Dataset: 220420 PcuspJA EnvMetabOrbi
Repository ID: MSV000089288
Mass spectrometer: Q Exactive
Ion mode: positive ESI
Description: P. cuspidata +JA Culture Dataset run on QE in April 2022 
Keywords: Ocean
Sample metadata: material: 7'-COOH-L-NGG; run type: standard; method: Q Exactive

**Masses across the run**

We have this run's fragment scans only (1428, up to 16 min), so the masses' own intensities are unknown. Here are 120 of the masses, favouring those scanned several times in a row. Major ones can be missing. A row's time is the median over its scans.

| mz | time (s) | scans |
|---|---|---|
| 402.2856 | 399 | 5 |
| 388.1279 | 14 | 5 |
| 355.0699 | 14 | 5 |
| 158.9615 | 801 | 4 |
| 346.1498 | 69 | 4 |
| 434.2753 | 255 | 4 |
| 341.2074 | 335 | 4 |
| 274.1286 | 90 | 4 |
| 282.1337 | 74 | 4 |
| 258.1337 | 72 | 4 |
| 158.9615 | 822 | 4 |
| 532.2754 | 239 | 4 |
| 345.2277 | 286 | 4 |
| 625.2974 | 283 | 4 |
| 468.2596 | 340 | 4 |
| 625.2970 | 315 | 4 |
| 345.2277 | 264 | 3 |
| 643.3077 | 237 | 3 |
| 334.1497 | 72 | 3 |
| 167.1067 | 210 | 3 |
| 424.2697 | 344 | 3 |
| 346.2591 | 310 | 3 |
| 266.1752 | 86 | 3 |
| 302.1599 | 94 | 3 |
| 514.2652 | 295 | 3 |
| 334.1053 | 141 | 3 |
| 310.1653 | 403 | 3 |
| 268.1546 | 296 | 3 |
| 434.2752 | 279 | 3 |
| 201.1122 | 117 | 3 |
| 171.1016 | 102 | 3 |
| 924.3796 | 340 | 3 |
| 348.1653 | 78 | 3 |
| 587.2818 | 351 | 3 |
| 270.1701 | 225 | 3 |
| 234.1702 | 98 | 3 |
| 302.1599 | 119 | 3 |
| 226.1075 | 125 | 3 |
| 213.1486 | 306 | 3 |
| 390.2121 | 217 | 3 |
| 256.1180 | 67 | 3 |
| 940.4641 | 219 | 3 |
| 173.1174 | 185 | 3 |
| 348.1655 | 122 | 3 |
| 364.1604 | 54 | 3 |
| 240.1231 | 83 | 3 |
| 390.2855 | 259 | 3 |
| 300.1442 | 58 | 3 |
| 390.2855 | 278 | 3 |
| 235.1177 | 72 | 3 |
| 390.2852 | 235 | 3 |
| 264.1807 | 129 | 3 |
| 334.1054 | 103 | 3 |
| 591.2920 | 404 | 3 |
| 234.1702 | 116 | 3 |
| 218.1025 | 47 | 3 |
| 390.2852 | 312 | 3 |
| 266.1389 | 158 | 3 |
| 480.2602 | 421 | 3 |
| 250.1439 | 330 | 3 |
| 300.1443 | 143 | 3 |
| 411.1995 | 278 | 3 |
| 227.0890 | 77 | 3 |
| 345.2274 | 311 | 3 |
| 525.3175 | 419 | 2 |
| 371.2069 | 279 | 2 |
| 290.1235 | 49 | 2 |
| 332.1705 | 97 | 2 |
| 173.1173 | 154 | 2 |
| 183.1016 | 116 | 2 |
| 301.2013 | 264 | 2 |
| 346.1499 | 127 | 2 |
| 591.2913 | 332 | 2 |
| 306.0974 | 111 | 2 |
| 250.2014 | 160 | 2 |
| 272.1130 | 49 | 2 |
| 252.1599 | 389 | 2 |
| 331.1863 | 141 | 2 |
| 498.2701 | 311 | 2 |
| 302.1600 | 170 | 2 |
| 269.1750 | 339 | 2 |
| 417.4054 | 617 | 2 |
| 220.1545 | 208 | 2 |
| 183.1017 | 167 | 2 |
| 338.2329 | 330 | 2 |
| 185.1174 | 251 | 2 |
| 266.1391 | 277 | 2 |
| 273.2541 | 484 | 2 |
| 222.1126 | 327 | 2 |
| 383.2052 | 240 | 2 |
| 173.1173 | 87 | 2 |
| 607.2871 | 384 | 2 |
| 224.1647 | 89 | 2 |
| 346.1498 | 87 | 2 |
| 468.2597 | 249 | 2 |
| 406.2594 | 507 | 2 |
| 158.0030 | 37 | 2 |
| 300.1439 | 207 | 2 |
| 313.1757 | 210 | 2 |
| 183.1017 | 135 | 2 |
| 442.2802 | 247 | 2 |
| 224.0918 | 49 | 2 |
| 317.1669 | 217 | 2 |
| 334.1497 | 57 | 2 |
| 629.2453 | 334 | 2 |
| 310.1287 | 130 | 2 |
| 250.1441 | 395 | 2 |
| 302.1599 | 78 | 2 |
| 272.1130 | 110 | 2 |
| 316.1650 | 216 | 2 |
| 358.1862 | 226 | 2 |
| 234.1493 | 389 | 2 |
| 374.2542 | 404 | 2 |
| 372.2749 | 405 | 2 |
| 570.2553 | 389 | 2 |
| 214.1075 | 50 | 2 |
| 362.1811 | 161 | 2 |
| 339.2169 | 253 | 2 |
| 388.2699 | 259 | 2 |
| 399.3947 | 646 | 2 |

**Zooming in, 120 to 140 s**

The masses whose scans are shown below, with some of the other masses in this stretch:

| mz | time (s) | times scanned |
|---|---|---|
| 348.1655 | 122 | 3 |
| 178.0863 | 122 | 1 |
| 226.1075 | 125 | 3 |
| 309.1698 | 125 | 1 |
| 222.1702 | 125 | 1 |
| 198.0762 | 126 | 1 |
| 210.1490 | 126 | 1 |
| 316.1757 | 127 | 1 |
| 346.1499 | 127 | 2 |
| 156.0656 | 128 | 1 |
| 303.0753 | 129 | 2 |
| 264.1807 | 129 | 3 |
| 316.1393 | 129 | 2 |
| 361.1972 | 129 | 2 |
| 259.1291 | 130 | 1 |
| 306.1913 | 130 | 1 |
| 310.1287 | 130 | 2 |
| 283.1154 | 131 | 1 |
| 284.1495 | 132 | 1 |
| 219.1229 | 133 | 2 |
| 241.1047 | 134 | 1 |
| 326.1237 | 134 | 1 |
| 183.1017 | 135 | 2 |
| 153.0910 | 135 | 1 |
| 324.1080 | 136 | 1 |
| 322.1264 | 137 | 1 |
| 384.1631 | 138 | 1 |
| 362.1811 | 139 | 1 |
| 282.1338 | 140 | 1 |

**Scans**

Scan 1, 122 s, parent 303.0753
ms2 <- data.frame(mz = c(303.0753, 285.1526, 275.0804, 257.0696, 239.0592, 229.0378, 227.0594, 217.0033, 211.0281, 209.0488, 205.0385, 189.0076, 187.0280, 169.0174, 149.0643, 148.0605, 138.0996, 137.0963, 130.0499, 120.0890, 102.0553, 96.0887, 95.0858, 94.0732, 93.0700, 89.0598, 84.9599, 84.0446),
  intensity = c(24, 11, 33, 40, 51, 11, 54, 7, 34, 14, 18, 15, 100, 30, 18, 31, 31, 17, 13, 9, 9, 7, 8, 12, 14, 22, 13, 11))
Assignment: Likely metal adduct ion. Confidence 0.57.

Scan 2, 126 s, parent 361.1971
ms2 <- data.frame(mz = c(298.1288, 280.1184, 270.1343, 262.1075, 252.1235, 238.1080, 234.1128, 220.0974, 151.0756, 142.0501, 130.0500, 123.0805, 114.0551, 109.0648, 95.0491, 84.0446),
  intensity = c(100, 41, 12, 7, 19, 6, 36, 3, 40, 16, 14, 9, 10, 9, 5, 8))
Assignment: Ion C16H29N2O7+, likely [M+NH4]+ of C16H25NO7; structure open. Confidence 0.84.
Fragment ions:
- 84.0446 C4H6NO+
- 95.0491 C6H7O+
- 109.0648 C7H9O+
- 114.0551 C5H8NO2+
- 123.0805 C8H11O+
- 130.0500 C5H8NO3+
- 142.0501 C6H8NO3+
- 151.0756 C9H11O2+
- 234.1128 C13H16NO3+
- 252.1235 C13H18NO4+
- 262.1075 C14H16NO4+
- 270.1343 C13H20NO5+ (C3H9NO2 lost)
- 280.1184 C14H18NO5+
- 298.1288 C14H20NO6+

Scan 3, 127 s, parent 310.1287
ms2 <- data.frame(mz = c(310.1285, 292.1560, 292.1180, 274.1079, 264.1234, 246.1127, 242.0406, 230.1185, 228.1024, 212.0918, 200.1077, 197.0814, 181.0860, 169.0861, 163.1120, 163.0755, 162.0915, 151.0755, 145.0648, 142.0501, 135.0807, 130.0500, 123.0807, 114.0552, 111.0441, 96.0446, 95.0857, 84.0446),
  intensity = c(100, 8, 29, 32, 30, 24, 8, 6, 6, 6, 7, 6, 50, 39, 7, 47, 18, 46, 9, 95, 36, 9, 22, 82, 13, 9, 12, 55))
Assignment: The ion is C15H20NO6+. Confidence 1.00.
Fragment ions:
- 84.0446 C4H6NO+
- 95.0857 C7H11+
- 96.0446 C5H6NO+
- 111.0441 C6H7O2+ (C9H13NO4 lost)
- 114.0552 C5H8NO2+ (C10H12O4 lost)
- 123.0807 C8H11O+ (C7H9NO5 lost)
- 130.0500 C5H8NO3+ (C10H12O3 lost)
- 135.0807 C9H11O+ (C6H9NO5 lost)
- 142.0501 C6H8NO3+ (C9H12O3 lost)
- 145.0648 C10H9O+ (C5H11NO5 lost)
- 151.0755 C9H11O2+ (C6H9NO4 lost)
- 162.0915 C10H12NO+ (C5H8O5 lost)
- 163.0755 C10H11O2+ (C5H9NO4 lost)
- 163.1120 C11H15O+ (C4H5NO5 lost)
- 169.0861 C9H13O3+ (C6H7NO3 lost)
- 181.0860 C10H13O3+ (C5H7NO3 lost)
- 197.0814 C10H13O4+ (C5H7NO2 lost)
- 200.1077 C13H14NO+ (C2H6O5 lost)
- 212.0918 C10H14NO4+ (C5H6O2 lost)
- 228.1024 C14H14NO2+
- 230.1185 C14H16NO2+ (CH4O4 lost)
- 246.1127 C14H16NO3+ (CH2O2 + H2O lost)
- 264.1234 C14H18NO4+ (CH2O2 lost)
- 274.1079 C15H16NO4+ (2 H2O lost)
- 292.1180 C15H18NO5+ (H2O lost)
- 310.1285 precursor

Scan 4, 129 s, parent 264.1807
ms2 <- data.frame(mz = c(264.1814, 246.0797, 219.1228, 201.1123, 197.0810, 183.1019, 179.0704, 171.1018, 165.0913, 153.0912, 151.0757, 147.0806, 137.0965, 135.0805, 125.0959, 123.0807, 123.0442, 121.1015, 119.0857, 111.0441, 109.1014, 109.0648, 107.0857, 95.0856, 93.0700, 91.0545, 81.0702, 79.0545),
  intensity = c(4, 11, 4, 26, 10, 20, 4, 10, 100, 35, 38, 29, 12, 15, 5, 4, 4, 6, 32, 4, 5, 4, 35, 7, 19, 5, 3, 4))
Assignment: Ion formula probably C12H26NO5+. A better scan would help confirm this. Confidence 0.75.
Fragment ions:
- 91.0545 C7H7+
- 93.0700 C7H9+
- 95.0856 C7H11+
- 107.0857 C8H11+
- 109.1014 C8H13+
- 111.0441 C6H7O2+
- 119.0857 C9H11+
- 123.0442 C7H7O2+
- 123.0807 C8H11O+
- 125.0959 C8H13O+
- 135.0805 C9H11O+
- 147.0806 C10H11O+
- 151.0757 C9H11O2+
- 153.0912 C9H13O2+
- 165.0913 C10H13O2+
- 171.1018 C9H15O3+
- 183.1019 C10H15O3+
- 201.1123 C10H17O4+
- 219.1228 C10H19O5+ (C2H7N lost)
- 264.1814 precursor

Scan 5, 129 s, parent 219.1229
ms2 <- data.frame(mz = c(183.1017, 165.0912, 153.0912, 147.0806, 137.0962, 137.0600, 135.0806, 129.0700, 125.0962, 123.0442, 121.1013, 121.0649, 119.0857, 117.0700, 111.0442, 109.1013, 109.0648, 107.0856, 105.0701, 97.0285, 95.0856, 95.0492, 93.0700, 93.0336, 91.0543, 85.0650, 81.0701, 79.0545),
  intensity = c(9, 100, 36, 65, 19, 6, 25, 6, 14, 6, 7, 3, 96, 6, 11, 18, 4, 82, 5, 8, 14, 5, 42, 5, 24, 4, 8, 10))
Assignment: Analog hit: Alyxialactone | CC1C(O)CC2C(CO)C(=O)OCC12 | [M+H]+ | delta +18.0106 | +H2O. That gives C10H19O5+. Suggests water added: a hydrated form, or a less dehydrated ion of the same compound. The scaffold is a hypothesis.
Fragment ions:
- 79.0545 C6H7+
- 81.0701 C6H9+ (C4H10O5 lost)
- 91.0543 C7H7+
- 93.0700 C7H9+
- 95.0492 C6H7O+
- 95.0856 C7H11+ (C3H8O5 lost)
- 105.0701 C8H9+
- 107.0856 C8H11+
- 109.0648 C7H9O+
- 109.1013 C8H13+ (C2H6O5 lost)
- 117.0700 C9H9+
- 119.0857 C9H11+
- 121.0649 C8H9O+
- 125.0962 C8H13O+ (C2H6O4 lost)
- 129.0700 C10H9+
- 135.0806 C9H11O+
- 147.0806 C10H11O+
- 153.0912 C9H13O2+
- 165.0912 C10H13O2+ (3 H2O lost)
- 183.1017 C10H15O3+ (2 H2O lost)

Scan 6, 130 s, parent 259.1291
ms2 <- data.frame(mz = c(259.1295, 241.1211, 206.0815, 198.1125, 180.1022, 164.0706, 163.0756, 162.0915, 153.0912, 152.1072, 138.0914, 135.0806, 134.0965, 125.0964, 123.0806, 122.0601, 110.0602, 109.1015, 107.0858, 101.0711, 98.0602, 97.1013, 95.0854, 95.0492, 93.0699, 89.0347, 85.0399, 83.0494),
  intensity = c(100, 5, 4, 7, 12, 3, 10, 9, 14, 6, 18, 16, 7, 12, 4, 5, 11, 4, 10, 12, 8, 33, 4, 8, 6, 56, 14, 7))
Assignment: The ion is C11H19N2O5+. Confidence 0.90.
Fragment ions:
- 83.0494 C5H7O+ (C6H12N2O4 lost)
- 85.0399 C3H5N2O+ (C8H14O4 lost)
- 89.0347 C2H5N2O2+ (C9H14O3 lost)
- 93.0699 C7H9+ (C4H10N2O5 lost)
- 95.0492 C6H7O+ (C5H12N2O4 lost)
- 95.0854 C7H11+ (C4H8N2O5 lost)
- 97.1013 C7H13+ (C4H6N2O5 lost)
- 98.0602 C5H8NO+ (C6H11NO4 lost)
- 101.0711 C4H9N2O+ (C7H10O4 lost)
- 107.0858 C8H11+ (C3H8N2O5 lost)
- 109.1015 C8H13+ (C3H6N2O5 lost)
- 110.0602 C6H8NO+ (C5H11NO4 lost)
- 122.0601 C7H8NO+ (C4H11NO4 lost)
- 123.0806 C8H11O+ (C3H8N2O4 lost)
- 125.0964 C8H13O+ (C3H6N2O4 lost)
- 134.0965 C9H12N+ (C2H7NO5 lost)
- 135.0806 C9H11O+ (C2H8N2O4 lost)
- 138.0914 C8H12NO+ (C3H7NO4 lost)
- 152.1072 C9H14NO+ (C2H5NO4 lost)
- 153.0912 C9H13O2+ (C2H6N2O3 lost)
- 162.0915 C10H12NO+
- 163.0756 C10H11O2+
- 164.0706 C9H10NO2+
- 180.1022 C10H14NO2+ (CH5NO3 lost)
- 198.1125 C10H16NO3+ (CH3NO2 lost)
- 206.0815 C11H12NO3+ (2 H2O + NH3 lost)
- 259.1295 precursor

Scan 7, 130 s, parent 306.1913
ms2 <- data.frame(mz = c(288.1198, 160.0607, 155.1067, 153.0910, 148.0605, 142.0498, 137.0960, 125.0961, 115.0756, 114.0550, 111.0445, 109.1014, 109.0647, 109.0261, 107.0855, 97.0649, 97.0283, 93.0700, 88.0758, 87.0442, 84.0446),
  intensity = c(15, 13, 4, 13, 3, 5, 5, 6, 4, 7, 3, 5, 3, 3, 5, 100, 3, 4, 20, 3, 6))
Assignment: Ion formula probably C14H28NO6+. Confidence 0.66.
Fragment ions:
- 84.0446 C4H6NO+
- 88.0758 C4H10NO+
- 97.0649 C6H9O+
- 107.0855 C8H11+
- 109.1014 C8H13+ (C6H15NO6 lost)
- 114.0550 C5H8NO2+ (C9H20O4 lost)
- 125.0961 C8H13O+ (C6H15NO5 lost)
- 142.0498 C6H8NO3+
- 153.0910 C9H13O2+
- 160.0607 C6H10NO4+ (C8H18O2 lost)

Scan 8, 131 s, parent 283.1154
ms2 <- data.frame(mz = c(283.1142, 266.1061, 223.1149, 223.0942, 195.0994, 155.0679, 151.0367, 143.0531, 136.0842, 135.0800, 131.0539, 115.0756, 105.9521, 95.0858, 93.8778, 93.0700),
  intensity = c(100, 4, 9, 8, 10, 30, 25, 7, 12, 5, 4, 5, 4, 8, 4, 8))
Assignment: Ion formula probably C12H20NaO6+. Confidence 0.73.
Fragment ions:
- 93.0700 C7H9+ (C5H11NaO6 lost)
- 95.0858 C7H11+ (C5H9NaO6 lost)
- 115.0756 C6H11O2+ (C6H9NaO4 lost)
- 135.0800 C9H11O+
- 151.0367 C6H8NaO3+ (C6H12O3 lost)
- 155.0679 C6H12NaO3+ (C6H8O3 lost)
- 195.0994 C9H16NaO3+ (C3H4O3 lost)
- 223.0942 C10H16NaO4+ (C2H4O2 lost)
- 283.1142 precursor

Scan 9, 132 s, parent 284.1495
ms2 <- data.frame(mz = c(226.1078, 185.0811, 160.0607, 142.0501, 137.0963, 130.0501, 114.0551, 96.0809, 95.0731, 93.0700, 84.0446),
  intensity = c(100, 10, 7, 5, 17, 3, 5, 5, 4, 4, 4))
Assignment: Ion C14H22NO5+, likely [M+H]+ of C14H21NO5; structure open. Confidence 0.92.
Fragment ions:
- 96.0809 C6H10N+ (C8H12O5 lost)
- 114.0551 C5H8NO2+ (C9H14O3 lost)
- 142.0501 C6H8NO3+ (C8H14O2 lost)
- 160.0607 C6H10NO4+ (C8H12O lost)
- 185.0811 C9H13O4+ (C5H9NO lost)
- 226.1078 C11H16NO4+ (C3H6O lost)

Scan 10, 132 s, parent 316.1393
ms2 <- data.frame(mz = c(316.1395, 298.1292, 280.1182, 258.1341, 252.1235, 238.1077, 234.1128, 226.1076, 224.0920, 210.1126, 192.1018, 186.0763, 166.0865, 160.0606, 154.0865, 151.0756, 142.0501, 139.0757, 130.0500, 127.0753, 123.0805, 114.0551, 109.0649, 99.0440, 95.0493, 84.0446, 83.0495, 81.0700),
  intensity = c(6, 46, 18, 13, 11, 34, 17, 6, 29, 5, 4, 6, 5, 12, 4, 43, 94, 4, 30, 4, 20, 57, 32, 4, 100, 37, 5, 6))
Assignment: The ion is C14H22NO7+. Confidence 1.00. Likely class: Carboxylic acids and derivatives.
Fragment ions:
- 81.0700 C6H9+
- 83.0495 C5H7O+
- 84.0446 C4H6NO+
- 95.0493 C6H7O+
- 109.0649 C7H9O+
- 114.0551 C5H8NO2+
- 123.0805 C8H11O+ (C6H11NO6 lost)
- 127.0753 C7H11O2+ (C7H11NO5 lost)
- 130.0500 C5H8NO3+ (C9H14O4 lost)
- 142.0501 C6H8NO3+ (C8H14O4 lost)
- 151.0756 C9H11O2+ (C5H11NO5 lost)
- 160.0606 C6H10NO4+ (C8H12O3 lost)
- 166.0865 C9H12NO2+ (C5H10O5 lost)
- 186.0763 C8H12NO4+ (C6H10O3 lost)
- 192.1018 C11H14NO2+ (C3H8O5 lost)
- 210.1126 C11H16NO3+ (C3H6O4 lost)
- 224.0920 C11H14NO4+ (C3H8O3 lost)
- 226.1076 C11H16NO4+ (C3H6O3 lost)
- 234.1128 C13H16NO3+
- 238.1077 C12H16NO4+ (C2H6O3 lost)
- 252.1235 C13H18NO4+ (CH2O2 + H2O lost)
- 258.1341 C12H20NO5+ (C2H2O2 lost)
- 280.1182 C14H18NO5+ (2 H2O lost)
- 298.1292 C14H20NO6+ (H2O lost)
- 316.1395 precursor

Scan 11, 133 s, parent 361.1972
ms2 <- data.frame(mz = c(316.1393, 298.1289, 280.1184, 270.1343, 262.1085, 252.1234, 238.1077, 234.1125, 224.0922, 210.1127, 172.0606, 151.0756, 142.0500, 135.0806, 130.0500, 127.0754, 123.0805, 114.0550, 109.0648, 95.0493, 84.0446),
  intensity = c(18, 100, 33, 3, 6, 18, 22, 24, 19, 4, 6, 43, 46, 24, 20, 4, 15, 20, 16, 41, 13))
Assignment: Ion C16H29N2O7+, likely [M+NH4]+ of C16H25NO7; structure open. Confidence 0.83.
Fragment ions:
- 84.0446 C4H6NO+
- 95.0493 C6H7O+
- 109.0648 C7H9O+
- 114.0550 C5H8NO2+
- 123.0805 C8H11O+
- 130.0500 C5H8NO3+
- 135.0806 C9H11O+
- 142.0500 C6H8NO3+
- 151.0756 C9H11O2+
- 172.0606 C7H10NO4+ (C9H19NO3 lost)
- 234.1125 C13H16NO3+
- 252.1234 C13H18NO4+
- 262.1085 C14H16NO4+
- 280.1184 C14H18NO5+
- 298.1289 C14H20NO6+
- 316.1393 C14H22NO7+ (C2H7N lost)

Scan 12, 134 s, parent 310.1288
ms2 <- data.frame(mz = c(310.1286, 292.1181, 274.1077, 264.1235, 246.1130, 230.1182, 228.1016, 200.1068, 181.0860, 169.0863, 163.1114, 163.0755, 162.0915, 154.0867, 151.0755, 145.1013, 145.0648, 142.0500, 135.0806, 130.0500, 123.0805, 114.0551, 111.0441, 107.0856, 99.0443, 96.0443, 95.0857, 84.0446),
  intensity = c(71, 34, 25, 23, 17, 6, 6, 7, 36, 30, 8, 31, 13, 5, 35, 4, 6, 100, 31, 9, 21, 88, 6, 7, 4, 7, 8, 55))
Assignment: The ion is C15H20NO6+. Confidence 1.00.
Fragment ions:
- 84.0446 C4H6NO+
- 95.0857 C7H11+
- 96.0443 C5H6NO+
- 99.0443 C5H7O2+
- 107.0856 C8H11+
- 111.0441 C6H7O2+ (C9H13NO4 lost)
- 114.0551 C5H8NO2+ (C10H12O4 lost)
- 123.0805 C8H11O+ (C7H9NO5 lost)
- 130.0500 C5H8NO3+ (C10H12O3 lost)
- 135.0806 C9H11O+ (C6H9NO5 lost)
- 142.0500 C6H8NO3+ (C9H12O3 lost)
- 145.0648 C10H9O+ (C5H11NO5 lost)
- 145.1013 C11H13+ (C4H7NO6 lost)
- 151.0755 C9H11O2+ (C6H9NO4 lost)
- 154.0867 C8H12NO2+ (C7H8O4 lost)
- 162.0915 C10H12NO+ (C5H8O5 lost)
- 163.0755 C10H11O2+ (C5H9NO4 lost)
- 163.1114 C11H15O+ (C4H5NO5 lost)
- 169.0863 C9H13O3+ (C6H7NO3 lost)
- 181.0860 C10H13O3+ (C5H7NO3 lost)
- 200.1068 C13H14NO+ (C2H6O5 lost)
- 228.1016 C14H14NO2+
- 230.1182 C14H16NO2+ (CH4O4 lost)
- 246.1130 C14H16NO3+ (CH2O2 + H2O lost)
- 264.1235 C14H18NO4+ (CH2O2 lost)
- 274.1077 C15H16NO4+ (2 H2O lost)
- 292.1181 C15H18NO5+ (H2O lost)
- 310.1286 precursor

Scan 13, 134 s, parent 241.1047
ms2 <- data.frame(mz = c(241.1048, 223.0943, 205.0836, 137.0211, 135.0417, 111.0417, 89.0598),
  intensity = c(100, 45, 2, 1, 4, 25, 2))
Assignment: Ion formula probably C10H18NaO5+. Confidence 0.77.
Fragment ions:
- 89.0598 C4H9O2+ (C6H9NaO3 lost)
- 111.0417 C4H8NaO2+ (C6H10O3 lost)
- 135.0417 C6H8NaO2+ (C4H10O3 lost)
- 223.0943 C10H16NaO4+ (H2O lost)
- 241.1048 precursor

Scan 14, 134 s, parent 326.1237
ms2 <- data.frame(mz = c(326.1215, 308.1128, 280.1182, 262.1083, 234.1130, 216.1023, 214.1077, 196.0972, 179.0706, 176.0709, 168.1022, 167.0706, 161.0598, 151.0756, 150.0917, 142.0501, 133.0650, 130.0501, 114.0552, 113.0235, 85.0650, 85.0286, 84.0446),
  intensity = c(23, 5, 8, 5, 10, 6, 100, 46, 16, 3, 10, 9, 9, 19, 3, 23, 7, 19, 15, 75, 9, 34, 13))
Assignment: Ion C15H20NO7+, likely [M+H]+ of C15H19NO7; structure open. Confidence 0.86.
Fragment ions:
- 84.0446 C4H6NO+
- 85.0286 C4H5O2+
- 85.0650 C5H9O+
- 113.0235 C5H5O3+
- 114.0552 C5H8NO2+
- 130.0501 C5H8NO3+ (C10H12O4 lost)
- 133.0650 C9H9O+ (C6H11NO6 lost)
- 142.0501 C6H8NO3+ (C9H12O4 lost)
- 151.0756 C9H11O2+ (C6H9NO5 lost)
- 161.0598 C10H9O2+ (C5H11NO5 lost)
- 167.0706 C9H11O3+ (C6H9NO4 lost)
- 168.1022 C9H14NO2+ (C6H6O5 lost)
- 179.0706 C10H11O3+ (C5H9NO4 lost)
- 196.0972 C10H14NO3+ (C5H6O4 lost)
- 214.1077 C10H16NO4+ (C5H4O3 lost)
- 216.1023 C13H14NO2+ (C2H6O5 lost)
- 234.1130 C13H16NO3+ (C2H4O4 lost)
- 262.1083 C14H16NO4+ (CH2O2 + H2O lost)
- 280.1182 C14H18NO5+ (CH2O2 lost)
- 308.1128 C15H18NO6+ (H2O lost)
- 326.1215 precursor

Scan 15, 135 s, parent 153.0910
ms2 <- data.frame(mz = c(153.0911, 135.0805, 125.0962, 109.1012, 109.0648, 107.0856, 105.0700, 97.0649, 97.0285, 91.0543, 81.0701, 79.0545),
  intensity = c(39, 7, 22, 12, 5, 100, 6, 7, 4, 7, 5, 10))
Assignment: Ion formula probably C9H13O2+. Possibly formed in the source. Confidence 0.84.
Fragment ions:
- 79.0545 C6H7+ (C3H6O2 lost)
- 81.0701 C6H9+ (C3H4O2 lost)
- 91.0543 C7H7+ (C2H6O2 lost)
- 97.0649 C6H9O+ (C3H4O lost)
- 105.0700 C8H9+ (CH4O2 lost)
- 107.0856 C8H11+ (CH2O2 lost)
- 109.0648 C7H9O+ (C2H4O lost)
- 109.1012 C8H13+ (CO2 lost)
- 125.0962 C8H13O+ (CO lost)
- 135.0805 C9H11O+ (H2O lost)
- 153.0911 precursor

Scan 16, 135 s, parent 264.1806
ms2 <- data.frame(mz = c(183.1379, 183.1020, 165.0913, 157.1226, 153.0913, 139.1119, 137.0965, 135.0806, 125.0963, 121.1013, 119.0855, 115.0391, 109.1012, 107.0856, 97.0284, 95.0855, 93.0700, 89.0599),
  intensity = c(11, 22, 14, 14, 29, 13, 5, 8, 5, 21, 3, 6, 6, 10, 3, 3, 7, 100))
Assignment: Ion C12H26NO5+, likely [M+NH4]+ of C12H22O5; structure open. Confidence 0.95.
Fragment ions:
- 89.0599 C4H9O2+ (C8H17NO3 lost)
- 93.0700 C7H9+
- 107.0856 C8H11+
- 109.1012 C8H13+
- 115.0391 C5H7O3+
- 125.0963 C8H13O+
- 135.0806 C9H11O+
- 139.1119 C9H15O+
- 153.0913 C9H13O2+
- 157.1226 C9H17O2+ (C3H9NO3 lost)
- 165.0913 C10H13O2+
- 183.1020 C10H15O3+
- 183.1379 C11H19O2+

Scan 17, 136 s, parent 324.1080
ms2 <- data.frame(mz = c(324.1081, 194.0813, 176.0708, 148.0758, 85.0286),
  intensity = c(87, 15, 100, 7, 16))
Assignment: The ion is C15H18NO7+. Confidence 0.99.
Fragment ions:
- 85.0286 C4H5O2+
- 148.0758 C9H10NO+ (C6H8O6 lost)
- 176.0708 C10H10NO2+ (C5H8O5 lost)
- 194.0813 C10H12NO3+ (C5H6O4 lost)
- 324.1081 precursor

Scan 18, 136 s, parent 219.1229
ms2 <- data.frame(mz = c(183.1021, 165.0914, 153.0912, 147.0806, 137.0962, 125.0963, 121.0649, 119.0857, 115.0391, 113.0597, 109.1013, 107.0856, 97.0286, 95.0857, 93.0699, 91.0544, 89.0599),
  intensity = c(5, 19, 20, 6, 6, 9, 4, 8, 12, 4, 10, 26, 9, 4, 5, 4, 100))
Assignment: Ion C10H19O5+, likely [M+H]+ of C10H18O5; structure open. Confidence 0.82.
Fragment ions:
- 89.0599 C4H9O2+ (C6H10O3 lost)
- 91.0544 C7H7+
- 93.0699 C7H9+
- 97.0286 C5H5O2+
- 107.0856 C8H11+
- 109.1013 C8H13+ (C2H6O5 lost)
- 113.0597 C6H9O2+ (C4H10O3 lost)
- 115.0391 C5H7O3+ (C5H12O2 lost)
- 119.0857 C9H11+
- 125.0963 C8H13O+ (C2H6O4 lost)
- 147.0806 C10H11O+
- 153.0912 C9H13O2+
- 165.0914 C10H13O2+ (3 H2O lost)
- 183.1021 C10H15O3+ (2 H2O lost)

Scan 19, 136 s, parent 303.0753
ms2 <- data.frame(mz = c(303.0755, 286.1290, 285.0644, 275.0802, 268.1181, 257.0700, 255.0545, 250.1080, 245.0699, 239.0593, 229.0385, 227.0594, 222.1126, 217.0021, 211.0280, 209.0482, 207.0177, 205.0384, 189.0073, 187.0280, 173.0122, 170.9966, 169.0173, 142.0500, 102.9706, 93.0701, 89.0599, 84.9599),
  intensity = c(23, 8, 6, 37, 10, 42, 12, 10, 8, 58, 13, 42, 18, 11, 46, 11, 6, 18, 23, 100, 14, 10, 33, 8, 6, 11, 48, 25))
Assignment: Likely metal adduct ion. Confidence 0.57.

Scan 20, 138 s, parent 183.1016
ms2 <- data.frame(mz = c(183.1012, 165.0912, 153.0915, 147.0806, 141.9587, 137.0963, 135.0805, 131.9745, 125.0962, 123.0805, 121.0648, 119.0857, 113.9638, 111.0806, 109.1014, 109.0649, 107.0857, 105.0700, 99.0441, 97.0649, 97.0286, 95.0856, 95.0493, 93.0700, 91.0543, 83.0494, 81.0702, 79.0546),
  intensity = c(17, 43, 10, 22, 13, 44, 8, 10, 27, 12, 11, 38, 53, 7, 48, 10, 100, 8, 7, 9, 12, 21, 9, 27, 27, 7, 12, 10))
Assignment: Ion C10H15O3+, likely [M+H]+ of C10H14O3; structure open. Confidence 0.90.
Fragment ions:
- 79.0546 C6H7+ (C4H8O3 lost)
- 81.0702 C6H9+ (C4H6O3 lost)
- 83.0494 C5H7O+ (C5H8O2 lost)
- 91.0543 C7H7+ (C3H8O3 lost)
- 93.0700 C7H9+ (C3H6O3 lost)
- 95.0493 C6H7O+ (C4H8O2 lost)
- 95.0856 C7H11+ (C3H4O3 lost)
- 97.0286 C5H5O2+ (C5H10O lost)
- 97.0649 C6H9O+ (C4H6O2 lost)
- 99.0441 C5H7O2+ (C5H8O lost)
- 105.0700 C8H9+ (C2H6O3 lost)
- 107.0857 C8H11+ (C2H4O3 lost)
- 109.0649 C7H9O+ (C3H6O2 lost)
- 109.1014 C8H13+ (C2H2O3 lost)
- 111.0806 C7H11O+ (C3H4O2 lost)
- 119.0857 C9H11+ (CH2O2 + H2O lost)
- 121.0648 C8H9O+ (C2H6O2 lost)
- 123.0805 C8H11O+ (C2H4O2 lost)
- 125.0962 C8H13O+ (C2H2O2 lost)
- 135.0805 C9H11O+ (CH4O2 lost)
- 147.0806 C10H11O+ (2 H2O lost)
- 153.0915 C9H13O2+ (CH2O lost)
- 165.0912 C10H13O2+ (H2O lost)
- 183.1012 precursor

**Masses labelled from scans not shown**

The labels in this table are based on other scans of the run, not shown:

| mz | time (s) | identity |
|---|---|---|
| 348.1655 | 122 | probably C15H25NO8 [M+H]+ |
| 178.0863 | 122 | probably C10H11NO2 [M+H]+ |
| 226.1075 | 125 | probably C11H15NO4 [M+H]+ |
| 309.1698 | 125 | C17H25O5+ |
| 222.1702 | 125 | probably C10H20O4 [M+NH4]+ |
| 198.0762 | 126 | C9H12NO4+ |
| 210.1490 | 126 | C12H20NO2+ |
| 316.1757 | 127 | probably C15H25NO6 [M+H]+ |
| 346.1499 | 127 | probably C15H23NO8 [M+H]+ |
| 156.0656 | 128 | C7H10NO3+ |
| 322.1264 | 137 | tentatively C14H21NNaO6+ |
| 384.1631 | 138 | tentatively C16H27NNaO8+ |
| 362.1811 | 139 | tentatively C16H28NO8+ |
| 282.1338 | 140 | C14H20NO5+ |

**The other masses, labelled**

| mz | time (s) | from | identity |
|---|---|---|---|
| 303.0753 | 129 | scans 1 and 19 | probably a metal adduct ion |
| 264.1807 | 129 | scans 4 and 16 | probably C12H22O5 [M+NH4]+ |
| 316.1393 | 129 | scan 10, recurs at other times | C14H22NO7+ (perhaps background, or a peak's tail) |
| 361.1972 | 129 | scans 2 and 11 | probably C16H25NO7 [M+NH4]+ |
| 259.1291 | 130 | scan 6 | C11H19N2O5+ |
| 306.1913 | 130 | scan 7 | tentatively C14H28NO6+ |
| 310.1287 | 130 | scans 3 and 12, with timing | probably [M+H-2H2O]+ of the molecule that gives 346.1499 (C15H23NO8) |
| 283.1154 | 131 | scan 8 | tentatively C12H20NaO6+ |
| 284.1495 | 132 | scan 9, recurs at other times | probably C14H21NO5 [M+H]+ (perhaps background, or a peak's tail) |
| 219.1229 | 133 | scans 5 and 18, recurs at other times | probably C10H18O5 [M+H]+ (perhaps background, or a peak's tail) |
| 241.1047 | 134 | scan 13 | tentatively C10H18NaO5+ |
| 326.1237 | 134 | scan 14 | probably C15H19NO7 [M+H]+ |
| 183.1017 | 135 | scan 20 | probably C10H14O3 [M+H]+ |
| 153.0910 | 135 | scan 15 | tentatively C9H13O2+ |
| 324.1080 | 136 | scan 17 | C15H18NO7+ |

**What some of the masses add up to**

- At 127 s, 2 masses probably come from one molecule, C15H23NO8: 346.1499 [M+H]+ and 310.1287 [M+H-2H2O]+.